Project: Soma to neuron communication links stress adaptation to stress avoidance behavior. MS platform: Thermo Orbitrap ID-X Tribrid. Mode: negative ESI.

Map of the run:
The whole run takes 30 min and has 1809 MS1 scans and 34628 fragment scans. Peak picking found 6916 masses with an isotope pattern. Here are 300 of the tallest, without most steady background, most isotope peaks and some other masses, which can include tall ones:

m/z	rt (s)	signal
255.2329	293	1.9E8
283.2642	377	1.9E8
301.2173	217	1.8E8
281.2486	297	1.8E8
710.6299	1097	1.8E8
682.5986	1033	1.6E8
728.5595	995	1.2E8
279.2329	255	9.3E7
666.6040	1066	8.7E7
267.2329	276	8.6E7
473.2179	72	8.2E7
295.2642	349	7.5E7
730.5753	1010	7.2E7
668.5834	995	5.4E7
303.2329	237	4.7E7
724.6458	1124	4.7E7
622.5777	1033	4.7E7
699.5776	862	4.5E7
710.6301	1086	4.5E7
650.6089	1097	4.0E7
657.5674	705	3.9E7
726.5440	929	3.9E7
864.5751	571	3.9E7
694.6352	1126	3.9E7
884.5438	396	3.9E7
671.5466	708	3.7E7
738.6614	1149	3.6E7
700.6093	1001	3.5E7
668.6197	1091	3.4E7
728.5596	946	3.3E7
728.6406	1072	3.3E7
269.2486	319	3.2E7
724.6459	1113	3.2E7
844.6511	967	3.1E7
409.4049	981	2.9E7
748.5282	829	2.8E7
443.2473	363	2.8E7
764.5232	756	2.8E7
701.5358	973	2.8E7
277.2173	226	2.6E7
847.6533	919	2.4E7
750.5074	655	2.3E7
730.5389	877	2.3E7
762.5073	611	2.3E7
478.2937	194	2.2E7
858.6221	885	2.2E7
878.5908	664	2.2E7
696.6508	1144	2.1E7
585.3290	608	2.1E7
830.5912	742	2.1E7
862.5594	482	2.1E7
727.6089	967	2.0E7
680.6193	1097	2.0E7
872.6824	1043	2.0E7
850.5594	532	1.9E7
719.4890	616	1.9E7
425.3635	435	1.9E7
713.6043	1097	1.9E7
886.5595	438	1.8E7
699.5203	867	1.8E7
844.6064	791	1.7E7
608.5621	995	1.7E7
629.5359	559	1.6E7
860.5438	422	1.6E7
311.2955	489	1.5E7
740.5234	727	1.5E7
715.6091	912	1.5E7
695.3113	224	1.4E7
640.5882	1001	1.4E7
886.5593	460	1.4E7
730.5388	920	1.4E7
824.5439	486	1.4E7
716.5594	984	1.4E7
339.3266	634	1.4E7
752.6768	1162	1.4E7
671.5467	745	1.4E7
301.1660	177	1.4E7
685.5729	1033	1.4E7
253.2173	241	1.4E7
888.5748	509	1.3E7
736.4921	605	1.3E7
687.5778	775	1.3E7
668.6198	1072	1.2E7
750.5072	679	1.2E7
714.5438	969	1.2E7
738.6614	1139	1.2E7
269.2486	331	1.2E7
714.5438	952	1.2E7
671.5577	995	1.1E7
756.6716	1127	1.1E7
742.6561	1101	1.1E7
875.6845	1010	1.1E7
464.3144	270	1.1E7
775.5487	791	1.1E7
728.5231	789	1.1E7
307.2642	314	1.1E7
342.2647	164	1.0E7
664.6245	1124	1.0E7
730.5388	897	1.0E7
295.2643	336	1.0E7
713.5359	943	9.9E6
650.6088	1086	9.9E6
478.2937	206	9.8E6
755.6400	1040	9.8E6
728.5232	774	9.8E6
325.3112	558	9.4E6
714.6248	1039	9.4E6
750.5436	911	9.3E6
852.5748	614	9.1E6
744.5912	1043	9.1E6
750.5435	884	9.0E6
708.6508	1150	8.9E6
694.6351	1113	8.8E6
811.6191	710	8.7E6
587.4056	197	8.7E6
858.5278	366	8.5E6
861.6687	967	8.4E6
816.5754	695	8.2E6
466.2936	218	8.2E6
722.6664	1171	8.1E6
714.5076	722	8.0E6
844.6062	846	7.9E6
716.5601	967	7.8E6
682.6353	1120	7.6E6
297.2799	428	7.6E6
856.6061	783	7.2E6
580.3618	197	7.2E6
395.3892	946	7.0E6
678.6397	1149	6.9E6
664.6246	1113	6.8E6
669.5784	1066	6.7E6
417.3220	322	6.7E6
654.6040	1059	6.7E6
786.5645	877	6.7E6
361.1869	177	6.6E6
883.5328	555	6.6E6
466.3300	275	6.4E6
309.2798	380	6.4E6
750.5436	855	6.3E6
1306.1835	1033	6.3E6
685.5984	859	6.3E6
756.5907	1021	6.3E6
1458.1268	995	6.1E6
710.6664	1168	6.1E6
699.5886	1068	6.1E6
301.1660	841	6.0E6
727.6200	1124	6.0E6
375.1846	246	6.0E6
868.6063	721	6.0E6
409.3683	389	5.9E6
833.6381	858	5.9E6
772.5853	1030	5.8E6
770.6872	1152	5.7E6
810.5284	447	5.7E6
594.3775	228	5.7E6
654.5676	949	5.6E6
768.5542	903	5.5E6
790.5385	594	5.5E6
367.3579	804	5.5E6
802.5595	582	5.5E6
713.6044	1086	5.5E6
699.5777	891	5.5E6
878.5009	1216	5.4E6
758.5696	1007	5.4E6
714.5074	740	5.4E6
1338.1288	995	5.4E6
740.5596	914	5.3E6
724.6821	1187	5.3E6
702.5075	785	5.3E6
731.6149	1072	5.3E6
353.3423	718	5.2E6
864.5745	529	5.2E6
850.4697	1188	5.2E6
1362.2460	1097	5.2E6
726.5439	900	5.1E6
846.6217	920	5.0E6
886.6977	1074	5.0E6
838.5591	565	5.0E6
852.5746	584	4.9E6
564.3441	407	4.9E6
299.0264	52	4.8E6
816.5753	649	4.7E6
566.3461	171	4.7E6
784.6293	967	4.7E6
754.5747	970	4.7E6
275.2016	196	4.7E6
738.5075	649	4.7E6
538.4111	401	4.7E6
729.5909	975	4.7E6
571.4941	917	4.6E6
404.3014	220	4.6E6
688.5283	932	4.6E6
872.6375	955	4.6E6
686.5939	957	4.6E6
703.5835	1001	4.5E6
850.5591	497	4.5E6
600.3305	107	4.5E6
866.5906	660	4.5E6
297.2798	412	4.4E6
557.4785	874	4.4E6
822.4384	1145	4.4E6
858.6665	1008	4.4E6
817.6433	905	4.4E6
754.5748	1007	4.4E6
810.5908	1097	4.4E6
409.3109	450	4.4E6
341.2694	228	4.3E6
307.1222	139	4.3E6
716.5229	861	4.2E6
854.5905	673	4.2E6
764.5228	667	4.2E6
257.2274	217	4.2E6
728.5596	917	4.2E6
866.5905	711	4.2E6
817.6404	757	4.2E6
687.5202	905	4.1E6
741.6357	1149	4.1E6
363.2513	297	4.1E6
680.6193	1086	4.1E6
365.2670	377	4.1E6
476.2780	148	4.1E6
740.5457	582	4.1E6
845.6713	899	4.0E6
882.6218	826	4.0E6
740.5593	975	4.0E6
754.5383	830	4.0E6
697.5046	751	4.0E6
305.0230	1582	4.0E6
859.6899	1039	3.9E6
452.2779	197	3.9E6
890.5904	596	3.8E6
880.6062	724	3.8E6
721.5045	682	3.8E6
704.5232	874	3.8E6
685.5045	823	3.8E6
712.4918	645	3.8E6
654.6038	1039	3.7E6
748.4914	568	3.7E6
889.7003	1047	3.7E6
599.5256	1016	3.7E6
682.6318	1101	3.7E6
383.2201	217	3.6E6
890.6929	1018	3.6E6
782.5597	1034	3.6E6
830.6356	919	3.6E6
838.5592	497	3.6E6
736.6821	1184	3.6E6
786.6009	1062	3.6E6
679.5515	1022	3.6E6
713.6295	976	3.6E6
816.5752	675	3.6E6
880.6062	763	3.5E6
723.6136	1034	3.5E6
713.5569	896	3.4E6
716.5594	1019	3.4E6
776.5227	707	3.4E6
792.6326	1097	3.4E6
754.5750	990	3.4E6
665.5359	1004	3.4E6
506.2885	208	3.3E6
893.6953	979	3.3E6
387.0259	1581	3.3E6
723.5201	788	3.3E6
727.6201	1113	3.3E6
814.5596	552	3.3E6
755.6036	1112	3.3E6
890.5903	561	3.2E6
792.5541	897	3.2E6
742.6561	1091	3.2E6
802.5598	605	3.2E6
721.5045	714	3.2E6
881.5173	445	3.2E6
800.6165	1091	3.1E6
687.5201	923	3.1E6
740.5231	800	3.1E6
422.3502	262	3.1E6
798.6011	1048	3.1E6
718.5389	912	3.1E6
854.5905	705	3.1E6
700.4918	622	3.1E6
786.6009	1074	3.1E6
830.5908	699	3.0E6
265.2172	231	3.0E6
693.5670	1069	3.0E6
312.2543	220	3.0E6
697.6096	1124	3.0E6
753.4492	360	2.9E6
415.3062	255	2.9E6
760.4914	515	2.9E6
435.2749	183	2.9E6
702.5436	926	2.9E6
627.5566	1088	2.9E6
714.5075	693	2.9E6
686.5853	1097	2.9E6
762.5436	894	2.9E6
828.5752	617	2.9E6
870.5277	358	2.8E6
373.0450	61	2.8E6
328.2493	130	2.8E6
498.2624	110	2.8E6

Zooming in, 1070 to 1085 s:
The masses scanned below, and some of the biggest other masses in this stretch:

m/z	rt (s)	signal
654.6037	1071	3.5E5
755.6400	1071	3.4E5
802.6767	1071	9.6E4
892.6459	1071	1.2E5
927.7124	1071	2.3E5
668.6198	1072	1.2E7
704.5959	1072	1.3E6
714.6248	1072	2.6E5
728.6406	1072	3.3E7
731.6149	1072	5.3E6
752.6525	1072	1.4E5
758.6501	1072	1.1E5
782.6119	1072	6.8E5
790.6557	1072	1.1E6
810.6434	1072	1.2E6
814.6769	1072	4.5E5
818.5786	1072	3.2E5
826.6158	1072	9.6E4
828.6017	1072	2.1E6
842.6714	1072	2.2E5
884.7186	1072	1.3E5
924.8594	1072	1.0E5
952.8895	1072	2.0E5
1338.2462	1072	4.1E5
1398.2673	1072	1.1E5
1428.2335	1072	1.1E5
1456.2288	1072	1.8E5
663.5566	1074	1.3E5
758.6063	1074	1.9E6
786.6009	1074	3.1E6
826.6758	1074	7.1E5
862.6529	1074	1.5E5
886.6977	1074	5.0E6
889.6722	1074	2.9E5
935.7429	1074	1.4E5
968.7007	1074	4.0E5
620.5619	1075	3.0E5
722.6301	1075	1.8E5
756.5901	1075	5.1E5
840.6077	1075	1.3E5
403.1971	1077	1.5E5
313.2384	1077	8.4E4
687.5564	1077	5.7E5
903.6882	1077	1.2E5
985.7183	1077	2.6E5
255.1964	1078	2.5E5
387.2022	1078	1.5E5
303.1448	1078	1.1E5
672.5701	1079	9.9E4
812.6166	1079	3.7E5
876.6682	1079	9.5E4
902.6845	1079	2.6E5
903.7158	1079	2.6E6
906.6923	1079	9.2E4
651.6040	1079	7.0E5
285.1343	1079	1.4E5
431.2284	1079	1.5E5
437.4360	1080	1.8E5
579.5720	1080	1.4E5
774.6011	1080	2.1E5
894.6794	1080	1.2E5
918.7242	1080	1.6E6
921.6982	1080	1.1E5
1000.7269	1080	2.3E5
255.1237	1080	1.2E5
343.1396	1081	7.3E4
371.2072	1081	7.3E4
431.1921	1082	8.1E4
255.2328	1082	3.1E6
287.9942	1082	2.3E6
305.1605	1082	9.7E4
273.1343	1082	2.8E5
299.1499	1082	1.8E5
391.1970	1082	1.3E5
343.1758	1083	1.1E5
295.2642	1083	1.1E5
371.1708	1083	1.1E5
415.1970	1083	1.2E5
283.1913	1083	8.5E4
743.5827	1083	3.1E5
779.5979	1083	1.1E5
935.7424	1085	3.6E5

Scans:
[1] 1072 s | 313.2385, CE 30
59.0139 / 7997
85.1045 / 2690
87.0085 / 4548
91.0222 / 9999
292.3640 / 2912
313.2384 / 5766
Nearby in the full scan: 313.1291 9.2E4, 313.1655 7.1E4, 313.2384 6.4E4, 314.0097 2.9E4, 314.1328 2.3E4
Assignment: Composition C18H33O4-; not identified further. This scan alone may not settle the call. The spectrum may be mixed.

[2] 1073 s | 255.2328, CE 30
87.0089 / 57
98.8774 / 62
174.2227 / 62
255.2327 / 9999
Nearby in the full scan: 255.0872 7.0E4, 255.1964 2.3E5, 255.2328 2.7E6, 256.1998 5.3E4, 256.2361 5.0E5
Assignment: Tentative composition C16H31O2-. This scan alone may not settle the call.

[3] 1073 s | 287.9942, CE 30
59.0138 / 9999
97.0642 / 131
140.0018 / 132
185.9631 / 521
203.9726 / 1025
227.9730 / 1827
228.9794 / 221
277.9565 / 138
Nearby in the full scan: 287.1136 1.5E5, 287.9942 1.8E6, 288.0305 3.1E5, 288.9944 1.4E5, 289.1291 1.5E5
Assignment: Mass differences fit C2H4O2 to 227.9730. Candidate ion formulas, none certain: C8H8N3O5P2-, score 0.70. The first would be C8H9N3O5P2 as [M-H]-. If C8H8N3O5P2-: fragment formulas: 227.9730 C6H4N3O3P2-, 203.9726 C4H4N3O3P2-, 59.0138 C2H3O2-.

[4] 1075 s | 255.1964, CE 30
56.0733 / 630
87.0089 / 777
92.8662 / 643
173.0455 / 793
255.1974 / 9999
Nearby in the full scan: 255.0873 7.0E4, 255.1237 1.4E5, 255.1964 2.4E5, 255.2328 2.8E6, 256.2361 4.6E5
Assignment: Tentative composition C15H27O3-. The spectrum may be mixed.

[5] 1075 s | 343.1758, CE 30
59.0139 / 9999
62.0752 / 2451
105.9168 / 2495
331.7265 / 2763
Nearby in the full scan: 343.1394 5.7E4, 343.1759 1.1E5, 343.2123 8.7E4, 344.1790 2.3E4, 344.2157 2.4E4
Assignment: Tentative composition C17H27O7-. Estimated probability 0.88. The spectrum may be mixed.
Annotated peaks:
- m/z 59.0139 C2H3O2-

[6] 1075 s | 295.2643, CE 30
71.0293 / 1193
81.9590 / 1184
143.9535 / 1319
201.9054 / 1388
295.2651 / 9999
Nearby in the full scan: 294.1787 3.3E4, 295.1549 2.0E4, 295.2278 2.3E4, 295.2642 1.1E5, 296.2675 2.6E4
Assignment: Composition C19H35O2-; not identified further. May be an in-source fragment.

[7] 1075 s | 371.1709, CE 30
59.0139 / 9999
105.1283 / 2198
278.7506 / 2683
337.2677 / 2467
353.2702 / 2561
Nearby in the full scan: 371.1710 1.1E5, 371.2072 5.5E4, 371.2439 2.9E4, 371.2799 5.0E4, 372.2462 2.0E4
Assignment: Tentative composition C18H27O8-. Estimated probability 0.66. The spectrum may be mixed.
Annotated peaks:
- m/z 59.0139 C2H3O2-

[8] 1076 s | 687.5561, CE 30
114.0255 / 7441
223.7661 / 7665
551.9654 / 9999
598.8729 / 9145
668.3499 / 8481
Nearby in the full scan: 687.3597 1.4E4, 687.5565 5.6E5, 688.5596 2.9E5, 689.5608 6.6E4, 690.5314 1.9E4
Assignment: Likely inorganic or metal-containing ion. Estimated probability 0.65.

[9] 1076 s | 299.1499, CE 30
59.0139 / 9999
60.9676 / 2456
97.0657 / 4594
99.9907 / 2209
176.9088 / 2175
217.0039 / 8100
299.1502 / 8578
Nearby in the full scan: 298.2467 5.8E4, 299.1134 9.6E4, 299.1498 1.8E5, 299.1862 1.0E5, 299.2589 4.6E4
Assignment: Composition C15H23O6-; not identified further. This ion alone may not settle the call. The spectrum may be mixed.

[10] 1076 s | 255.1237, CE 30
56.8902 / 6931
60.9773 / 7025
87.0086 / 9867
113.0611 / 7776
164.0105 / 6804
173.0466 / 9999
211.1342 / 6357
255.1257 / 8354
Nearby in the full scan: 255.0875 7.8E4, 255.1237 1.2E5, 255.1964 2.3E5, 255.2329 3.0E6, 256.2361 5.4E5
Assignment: Composition C13H19O5-; not identified further. This scan alone may not settle the call. The spectrum may be mixed.

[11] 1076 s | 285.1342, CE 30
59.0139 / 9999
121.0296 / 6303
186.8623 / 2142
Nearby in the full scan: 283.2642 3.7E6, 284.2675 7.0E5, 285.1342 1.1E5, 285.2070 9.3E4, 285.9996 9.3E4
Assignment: Tentative composition C14H21O6-. Estimated probability 0.89. The spectrum may be mixed.
Annotated peaks:
- m/z 59.0139 C2H3O2-
- m/z 121.0296 C7H5O2-

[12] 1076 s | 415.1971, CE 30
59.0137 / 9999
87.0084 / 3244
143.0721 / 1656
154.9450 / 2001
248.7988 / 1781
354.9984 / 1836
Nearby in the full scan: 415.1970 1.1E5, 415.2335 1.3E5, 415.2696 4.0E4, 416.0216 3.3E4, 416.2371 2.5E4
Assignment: Tentative composition C20H31O9-. Estimated probability 0.71. The spectrum may be mixed.
Annotated peaks:
- m/z 59.0137 C2H3O2-
- m/z 87.0084 C3H3O3-
- m/z 143.0721 C7H11O3-

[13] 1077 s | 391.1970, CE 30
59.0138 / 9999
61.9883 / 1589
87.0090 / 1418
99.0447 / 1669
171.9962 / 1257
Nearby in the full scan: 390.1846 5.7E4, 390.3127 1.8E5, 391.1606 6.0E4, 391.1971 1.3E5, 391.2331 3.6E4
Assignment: Tentative composition C18H31O9-. Estimated probability 0.62. The spectrum may be mixed.
Annotated peaks:
- m/z 59.0138 C2H3O2-
- m/z 87.0090 C3H3O3-
- m/z 99.0447 C5H7O2-

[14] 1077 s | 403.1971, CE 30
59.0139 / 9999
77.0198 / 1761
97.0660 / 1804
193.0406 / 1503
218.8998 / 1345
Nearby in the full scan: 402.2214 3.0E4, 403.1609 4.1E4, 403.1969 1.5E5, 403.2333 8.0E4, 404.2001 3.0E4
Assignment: Tentative composition C19H31O9-. Estimated probability 0.64. The spectrum may be mixed.
Annotated peaks:
- m/z 59.0139 C2H3O2-
- m/z 97.0660 C6H9O-

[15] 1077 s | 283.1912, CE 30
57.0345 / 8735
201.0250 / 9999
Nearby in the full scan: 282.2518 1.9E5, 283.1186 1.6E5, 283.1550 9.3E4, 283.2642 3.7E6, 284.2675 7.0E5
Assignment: Composition C16H27O4-; not identified further. This scan alone may not settle the call. The spectrum may be mixed.

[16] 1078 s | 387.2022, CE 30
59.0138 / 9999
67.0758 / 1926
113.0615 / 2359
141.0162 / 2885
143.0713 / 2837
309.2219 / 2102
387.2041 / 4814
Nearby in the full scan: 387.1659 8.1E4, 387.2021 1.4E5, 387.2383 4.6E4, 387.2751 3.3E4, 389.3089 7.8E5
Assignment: Tentative composition C19H31O8-. Estimated probability 0.57. The spectrum may be mixed.
Annotated peaks:
- m/z 59.0138 C2H3O2-
- m/z 113.0615 C6H9O2-
- m/z 143.0713 C7H11O3-
- m/z 387.2041 C19H31O8- precursor

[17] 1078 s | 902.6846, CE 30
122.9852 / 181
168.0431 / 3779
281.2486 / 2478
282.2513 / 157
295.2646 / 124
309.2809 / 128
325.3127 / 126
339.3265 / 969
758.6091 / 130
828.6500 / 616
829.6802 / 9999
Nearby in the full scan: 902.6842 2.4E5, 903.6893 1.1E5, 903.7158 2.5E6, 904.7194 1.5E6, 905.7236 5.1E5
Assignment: [M+CH3COO]- of PC 18:1_22:0, C48H94NO8P (rule-based lipid annotation).
Annotated peaks:
- m/z 168.0431 C4H11NO4P-
- m/z 281.2486 C18H33O2-
- m/z 339.3265 C22H43O2-
- m/z 828.6500 C47H91NO8P- (C3H6O2 lost)

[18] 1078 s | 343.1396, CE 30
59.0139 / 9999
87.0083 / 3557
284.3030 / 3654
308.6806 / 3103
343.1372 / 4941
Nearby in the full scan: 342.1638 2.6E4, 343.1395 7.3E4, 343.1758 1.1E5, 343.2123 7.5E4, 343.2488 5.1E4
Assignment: Tentative composition C16H23O8-. Estimated probability 0.85. The spectrum may be mixed.
Annotated peaks:
- m/z 59.0139 C2H3O2-
- m/z 87.0083 C3H3O3-
- m/z 343.1372 C16H23O8- precursor

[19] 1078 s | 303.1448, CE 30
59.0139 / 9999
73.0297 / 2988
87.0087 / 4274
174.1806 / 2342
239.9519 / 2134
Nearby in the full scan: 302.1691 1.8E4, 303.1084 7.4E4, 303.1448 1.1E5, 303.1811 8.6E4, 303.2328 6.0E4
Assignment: Composition C14H23O7-; not identified further. Estimated probability 0.94.
Annotated peaks:
- m/z 59.0139 C2H3O2-
- m/z 73.0297 C3H5O2-
- m/z 87.0087 C3H3O3-

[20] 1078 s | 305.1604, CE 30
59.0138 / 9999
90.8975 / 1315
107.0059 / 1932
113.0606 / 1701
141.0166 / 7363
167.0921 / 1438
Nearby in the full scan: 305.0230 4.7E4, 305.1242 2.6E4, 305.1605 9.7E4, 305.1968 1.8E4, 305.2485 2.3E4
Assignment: Tentative composition C14H25O7-. This scan alone may not settle the call. Estimated probability 0.79. The spectrum may be mixed.
Annotated peaks:
- m/z 59.0138 C2H3O2-
- m/z 113.0606 C6H9O2-
- m/z 167.0921 C6H15O5-

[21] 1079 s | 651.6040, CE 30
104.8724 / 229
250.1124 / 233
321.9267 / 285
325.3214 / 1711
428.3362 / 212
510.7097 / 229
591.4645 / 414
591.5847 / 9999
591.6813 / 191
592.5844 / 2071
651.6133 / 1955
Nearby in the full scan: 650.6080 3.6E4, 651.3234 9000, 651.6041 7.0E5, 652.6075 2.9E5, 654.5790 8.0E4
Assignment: Ion C40H79N2O4-, likely [M+CH3COO]- of C38H76N2O2; structure open. Estimated probability 0.97.
Annotated peaks:
- m/z 591.5847 C38H75N2O2- (C2H4O2 lost)
Possible structures for C38H76N2O2 [M+CH3COO]- (probability):
- CCCCCCCCCCCCCCCCCC(=O)NCCNC(=O)CCCCCCCCCCCCCCCCC: 31%
- something else: 69%

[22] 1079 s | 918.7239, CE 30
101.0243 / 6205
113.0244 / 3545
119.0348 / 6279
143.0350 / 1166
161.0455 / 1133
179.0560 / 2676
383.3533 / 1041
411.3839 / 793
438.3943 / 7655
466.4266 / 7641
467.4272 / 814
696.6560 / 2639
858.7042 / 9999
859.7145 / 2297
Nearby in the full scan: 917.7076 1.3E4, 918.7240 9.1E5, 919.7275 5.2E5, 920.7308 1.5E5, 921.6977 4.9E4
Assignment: Ion C51H100NO12-, likely [M+CH3COO]- of C49H97NO10; structure open. Estimated probability 0.94.
Annotated peaks:
- m/z 101.0243 C4H5O3-
- m/z 113.0244 C5H5O3-
- m/z 119.0348 C4H7O4-
- m/z 143.0350 C6H7O4-
- m/z 161.0455 C6H9O5-
- m/z 179.0560 C6H11O6-
- m/z 383.3533 C24H47O3-
- m/z 411.3839 C26H51O3-
- m/z 438.3943 C27H52NO3-
- m/z 466.4266 C29H56NO3-
- m/z 858.7042 C49H96NO10- (C2H4O2 lost)

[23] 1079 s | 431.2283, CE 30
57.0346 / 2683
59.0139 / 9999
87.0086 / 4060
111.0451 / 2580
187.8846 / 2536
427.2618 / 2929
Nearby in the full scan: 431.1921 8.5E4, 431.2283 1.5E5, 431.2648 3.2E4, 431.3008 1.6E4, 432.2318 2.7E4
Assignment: Composition C21H35O9-; not identified further. Estimated probability 1.00.
Annotated peaks:
- m/z 57.0346 C3H5O-
- m/z 59.0139 C2H3O2-
- m/z 87.0086 C3H3O3-
- m/z 111.0451 C6H7O2-

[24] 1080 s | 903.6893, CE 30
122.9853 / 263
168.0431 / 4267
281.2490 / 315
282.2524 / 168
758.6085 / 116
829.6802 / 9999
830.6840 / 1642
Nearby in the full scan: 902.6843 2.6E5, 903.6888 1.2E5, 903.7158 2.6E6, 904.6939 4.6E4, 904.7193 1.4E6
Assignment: Composition C50H97NO10P-; not identified further. The selected precursor is its M+1 isotope peak. The spectrum may be mixed.

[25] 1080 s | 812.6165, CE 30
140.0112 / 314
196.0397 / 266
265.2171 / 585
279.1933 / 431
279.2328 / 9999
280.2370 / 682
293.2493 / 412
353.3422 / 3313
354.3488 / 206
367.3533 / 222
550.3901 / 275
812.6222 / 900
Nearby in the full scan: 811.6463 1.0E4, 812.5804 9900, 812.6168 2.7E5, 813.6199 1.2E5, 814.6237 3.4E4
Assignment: The fragments point to phosphatidylethanolamine: PE 18:2_23:0, C46H88NO8P, [M-H]-. Double-bond positions are not determined.
Annotated peaks:
- m/z 265.2171 C17H29O2-
- m/z 279.2328 C18H31O2-
- m/z 293.2493 C19H33O2-
- m/z 353.3422 C23H45O2-
- m/z 812.6222 C46H87NO8P- precursor

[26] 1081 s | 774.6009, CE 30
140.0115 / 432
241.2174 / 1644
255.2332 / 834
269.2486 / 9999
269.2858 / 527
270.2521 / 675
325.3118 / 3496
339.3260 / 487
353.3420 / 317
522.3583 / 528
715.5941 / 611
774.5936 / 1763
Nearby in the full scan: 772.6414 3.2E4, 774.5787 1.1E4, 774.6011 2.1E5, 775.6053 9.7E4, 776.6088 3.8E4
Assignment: Level 3: PE 17:0_21:0 | C43H86NO8P | [M-H]-.
Annotated peaks:
- m/z 140.0115 C2H7NO4P-
- m/z 241.2174 C15H29O2-
- m/z 255.2332 C16H31O2-
- m/z 269.2486 C17H33O2-
- m/z 269.2858 C18H37O-
- m/z 325.3118 C21H41O2-
- m/z 339.3260 C22H43O2-
- m/z 774.5936 C43H85NO8P- precursor

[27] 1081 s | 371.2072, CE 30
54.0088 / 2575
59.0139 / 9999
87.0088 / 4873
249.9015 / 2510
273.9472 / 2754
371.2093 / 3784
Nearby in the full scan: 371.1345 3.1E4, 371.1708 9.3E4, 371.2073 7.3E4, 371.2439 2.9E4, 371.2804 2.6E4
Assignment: Composition C19H31O7-; not identified further. Estimated probability 0.94.
Annotated peaks:
- m/z 59.0139 C2H3O2-
- m/z 87.0088 C3H3O3-
- m/z 371.2093 C19H31O7- precursor

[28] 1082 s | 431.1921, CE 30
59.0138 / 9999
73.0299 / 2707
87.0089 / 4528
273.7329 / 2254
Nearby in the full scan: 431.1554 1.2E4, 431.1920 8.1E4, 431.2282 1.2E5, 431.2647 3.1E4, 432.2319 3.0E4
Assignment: Composition C20H31O10-; not identified further. Estimated probability 0.93.
Annotated peaks:
- m/z 59.0138 C2H3O2-
- m/z 73.0299 C3H5O2-
- m/z 87.0089 C3H3O3-

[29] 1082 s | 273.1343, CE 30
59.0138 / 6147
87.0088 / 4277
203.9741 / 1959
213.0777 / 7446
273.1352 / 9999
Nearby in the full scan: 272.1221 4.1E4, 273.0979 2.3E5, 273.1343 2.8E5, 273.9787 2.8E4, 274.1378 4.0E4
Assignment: Composition C13H21O6-; not identified further. Estimated probability 0.99.
Annotated peaks:
- m/z 59.0138 C2H3O2-
- m/z 87.0088 C3H3O3-
- m/z 213.0777 C10H13O5- (C3H8O lost)
- m/z 273.1352 C13H21O6- precursor

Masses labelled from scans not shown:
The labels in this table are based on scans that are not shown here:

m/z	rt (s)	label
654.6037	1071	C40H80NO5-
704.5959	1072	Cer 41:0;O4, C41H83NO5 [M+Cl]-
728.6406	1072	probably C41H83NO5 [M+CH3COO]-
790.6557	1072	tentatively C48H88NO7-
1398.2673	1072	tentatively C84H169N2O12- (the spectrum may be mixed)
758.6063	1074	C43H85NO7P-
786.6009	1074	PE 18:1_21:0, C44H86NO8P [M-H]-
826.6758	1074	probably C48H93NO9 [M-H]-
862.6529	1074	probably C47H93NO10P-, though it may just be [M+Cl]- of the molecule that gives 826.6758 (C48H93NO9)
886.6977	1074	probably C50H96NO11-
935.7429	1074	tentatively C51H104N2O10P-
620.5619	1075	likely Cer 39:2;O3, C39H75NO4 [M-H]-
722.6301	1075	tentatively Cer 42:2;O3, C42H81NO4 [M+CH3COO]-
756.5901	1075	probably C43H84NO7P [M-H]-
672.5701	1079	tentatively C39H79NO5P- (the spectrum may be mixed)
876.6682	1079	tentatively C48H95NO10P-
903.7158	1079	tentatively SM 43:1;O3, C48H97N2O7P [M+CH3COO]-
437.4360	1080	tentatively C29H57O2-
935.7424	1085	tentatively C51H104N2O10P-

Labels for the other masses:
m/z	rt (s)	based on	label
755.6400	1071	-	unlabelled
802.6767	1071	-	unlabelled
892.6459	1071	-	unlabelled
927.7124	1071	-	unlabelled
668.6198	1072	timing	probably [M-H]- of the molecule that gives 704.5959 (Cer 41:0;O4)
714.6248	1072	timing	probably [M+HCOO]- of the molecule that gives 704.5959 (Cer 41:0;O4)
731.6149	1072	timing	probably [M+NO3]- of the molecule that gives 704.5959 (Cer 41:0;O4)
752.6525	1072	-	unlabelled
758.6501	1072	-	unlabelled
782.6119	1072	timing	probably [M+CF3COO]- of the molecule that gives 704.5959 (Cer 41:0;O4)
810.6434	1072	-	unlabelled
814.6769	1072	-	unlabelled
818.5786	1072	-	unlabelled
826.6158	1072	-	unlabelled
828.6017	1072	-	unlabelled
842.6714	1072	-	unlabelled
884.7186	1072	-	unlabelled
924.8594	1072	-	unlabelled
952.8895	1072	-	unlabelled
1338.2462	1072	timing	probably [2M-H]- of the molecule that gives 704.5959 (Cer 41:0;O4)
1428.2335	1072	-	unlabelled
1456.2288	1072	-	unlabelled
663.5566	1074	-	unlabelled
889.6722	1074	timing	probably [M+NO3]- of the molecule that gives 826.6758 (C48H93NO9)
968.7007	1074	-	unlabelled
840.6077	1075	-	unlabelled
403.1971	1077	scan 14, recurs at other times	tentatively C19H31O9- (the spectrum may be mixed) (perhaps background, or a peak's tail)
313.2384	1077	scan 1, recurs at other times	probably C18H33O4- (the spectrum may be mixed) (perhaps background, or a peak's tail)
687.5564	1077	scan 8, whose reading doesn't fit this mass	unlabelled
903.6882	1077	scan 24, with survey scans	probably an isotope peak of 902.6845
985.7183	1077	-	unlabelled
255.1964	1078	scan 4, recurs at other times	tentatively C15H27O3- (the spectrum may be mixed) (perhaps background, or a peak's tail)
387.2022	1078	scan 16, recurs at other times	tentatively C19H31O8- (the spectrum may be mixed) (perhaps background, or a peak's tail)
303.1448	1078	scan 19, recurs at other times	C14H23O7- (perhaps background, or a peak's tail)
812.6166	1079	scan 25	PE 18:2_23:0, C46H88NO8P [M-H]-
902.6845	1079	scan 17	PC 18:1_22:0, C48H94NO8P [M+CH3COO]-
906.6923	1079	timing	probably [M+NO3]- of the molecule that gives 903.7158 (tentatively SM 43:1;O3)
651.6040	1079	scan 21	probably C38H76N2O2 [M+CH3COO]-
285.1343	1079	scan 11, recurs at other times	tentatively C14H21O6- (the spectrum may be mixed) (perhaps background, or a peak's tail)
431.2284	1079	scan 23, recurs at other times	C21H35O9- (perhaps background, or a peak's tail)
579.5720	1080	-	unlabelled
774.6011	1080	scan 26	PE 17:0_21:0, C43H86NO8P [M-H]-
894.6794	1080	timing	probably [M+Cl]- of the molecule that gives 918.7242 (C49H97NO10)
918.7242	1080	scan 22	probably C49H97NO10 [M+CH3COO]-
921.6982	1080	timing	probably [M+NO3]- of the molecule that gives 918.7242 (C49H97NO10)
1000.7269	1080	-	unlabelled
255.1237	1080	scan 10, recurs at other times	probably C13H19O5- (the spectrum may be mixed) (perhaps background, or a peak's tail)
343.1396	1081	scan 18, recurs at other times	tentatively C16H23O8- (the spectrum may be mixed) (perhaps background, or a peak's tail)
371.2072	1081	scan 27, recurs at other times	C19H31O7- (perhaps background, or a peak's tail)
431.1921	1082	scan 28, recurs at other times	C20H31O10- (perhaps background, or a peak's tail)
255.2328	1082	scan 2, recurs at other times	tentatively C16H31O2- (perhaps background, or a peak's tail)
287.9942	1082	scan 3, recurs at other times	unlabelled (perhaps background, or a peak's tail)
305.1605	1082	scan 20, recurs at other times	tentatively C14H25O7- (the spectrum may be mixed) (perhaps background, or a peak's tail)
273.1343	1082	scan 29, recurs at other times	C13H21O6- (perhaps background, or a peak's tail)
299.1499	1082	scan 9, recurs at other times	probably C15H23O6- (the spectrum may be mixed) (perhaps background, or a peak's tail)
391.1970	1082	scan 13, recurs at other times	tentatively C18H31O9- (the spectrum may be mixed) (perhaps background, or a peak's tail)
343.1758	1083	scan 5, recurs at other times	tentatively C17H27O7- (the spectrum may be mixed) (perhaps background, or a peak's tail)
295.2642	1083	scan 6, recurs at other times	probably C19H35O2- (perhaps background, or a peak's tail)
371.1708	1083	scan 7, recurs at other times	tentatively C18H27O8- (the spectrum may be mixed) (perhaps background, or a peak's tail)
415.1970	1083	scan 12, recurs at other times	tentatively C20H31O9- (the spectrum may be mixed) (perhaps background, or a peak's tail)
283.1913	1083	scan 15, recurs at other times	probably C16H27O4- (the spectrum may be mixed) (perhaps background, or a peak's tail)
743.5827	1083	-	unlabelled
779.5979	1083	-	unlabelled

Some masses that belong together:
- At 1072 s, 6 masses probably come from one molecule, Cer 41:0;O4 (C41H83NO5): 704.5959 [M+Cl]-, 668.6198 [M-H]-, 714.6248 [M+HCOO]-, 731.6149 [M+NO3]-, 782.6119 [M+CF3COO]- and 1338.2462 [2M-H]-.
- At 1074 s, 2 masses probably come from one molecule, C48H93NO9: 826.6758 [M-H]- and 889.6722 [M+NO3]-.
- At 1079 s, 2 masses probably come from one molecule, tentatively SM 43:1;O3 (C48H97N2O7P): 903.7158 [M+CH3COO]- and 906.6923 [M+NO3]-.
- At 1080 s, 3 masses probably come from one molecule, C49H97NO10: 918.7242 [M+CH3COO]-, 894.6794 [M+Cl]- and 921.6982 [M+NO3]-.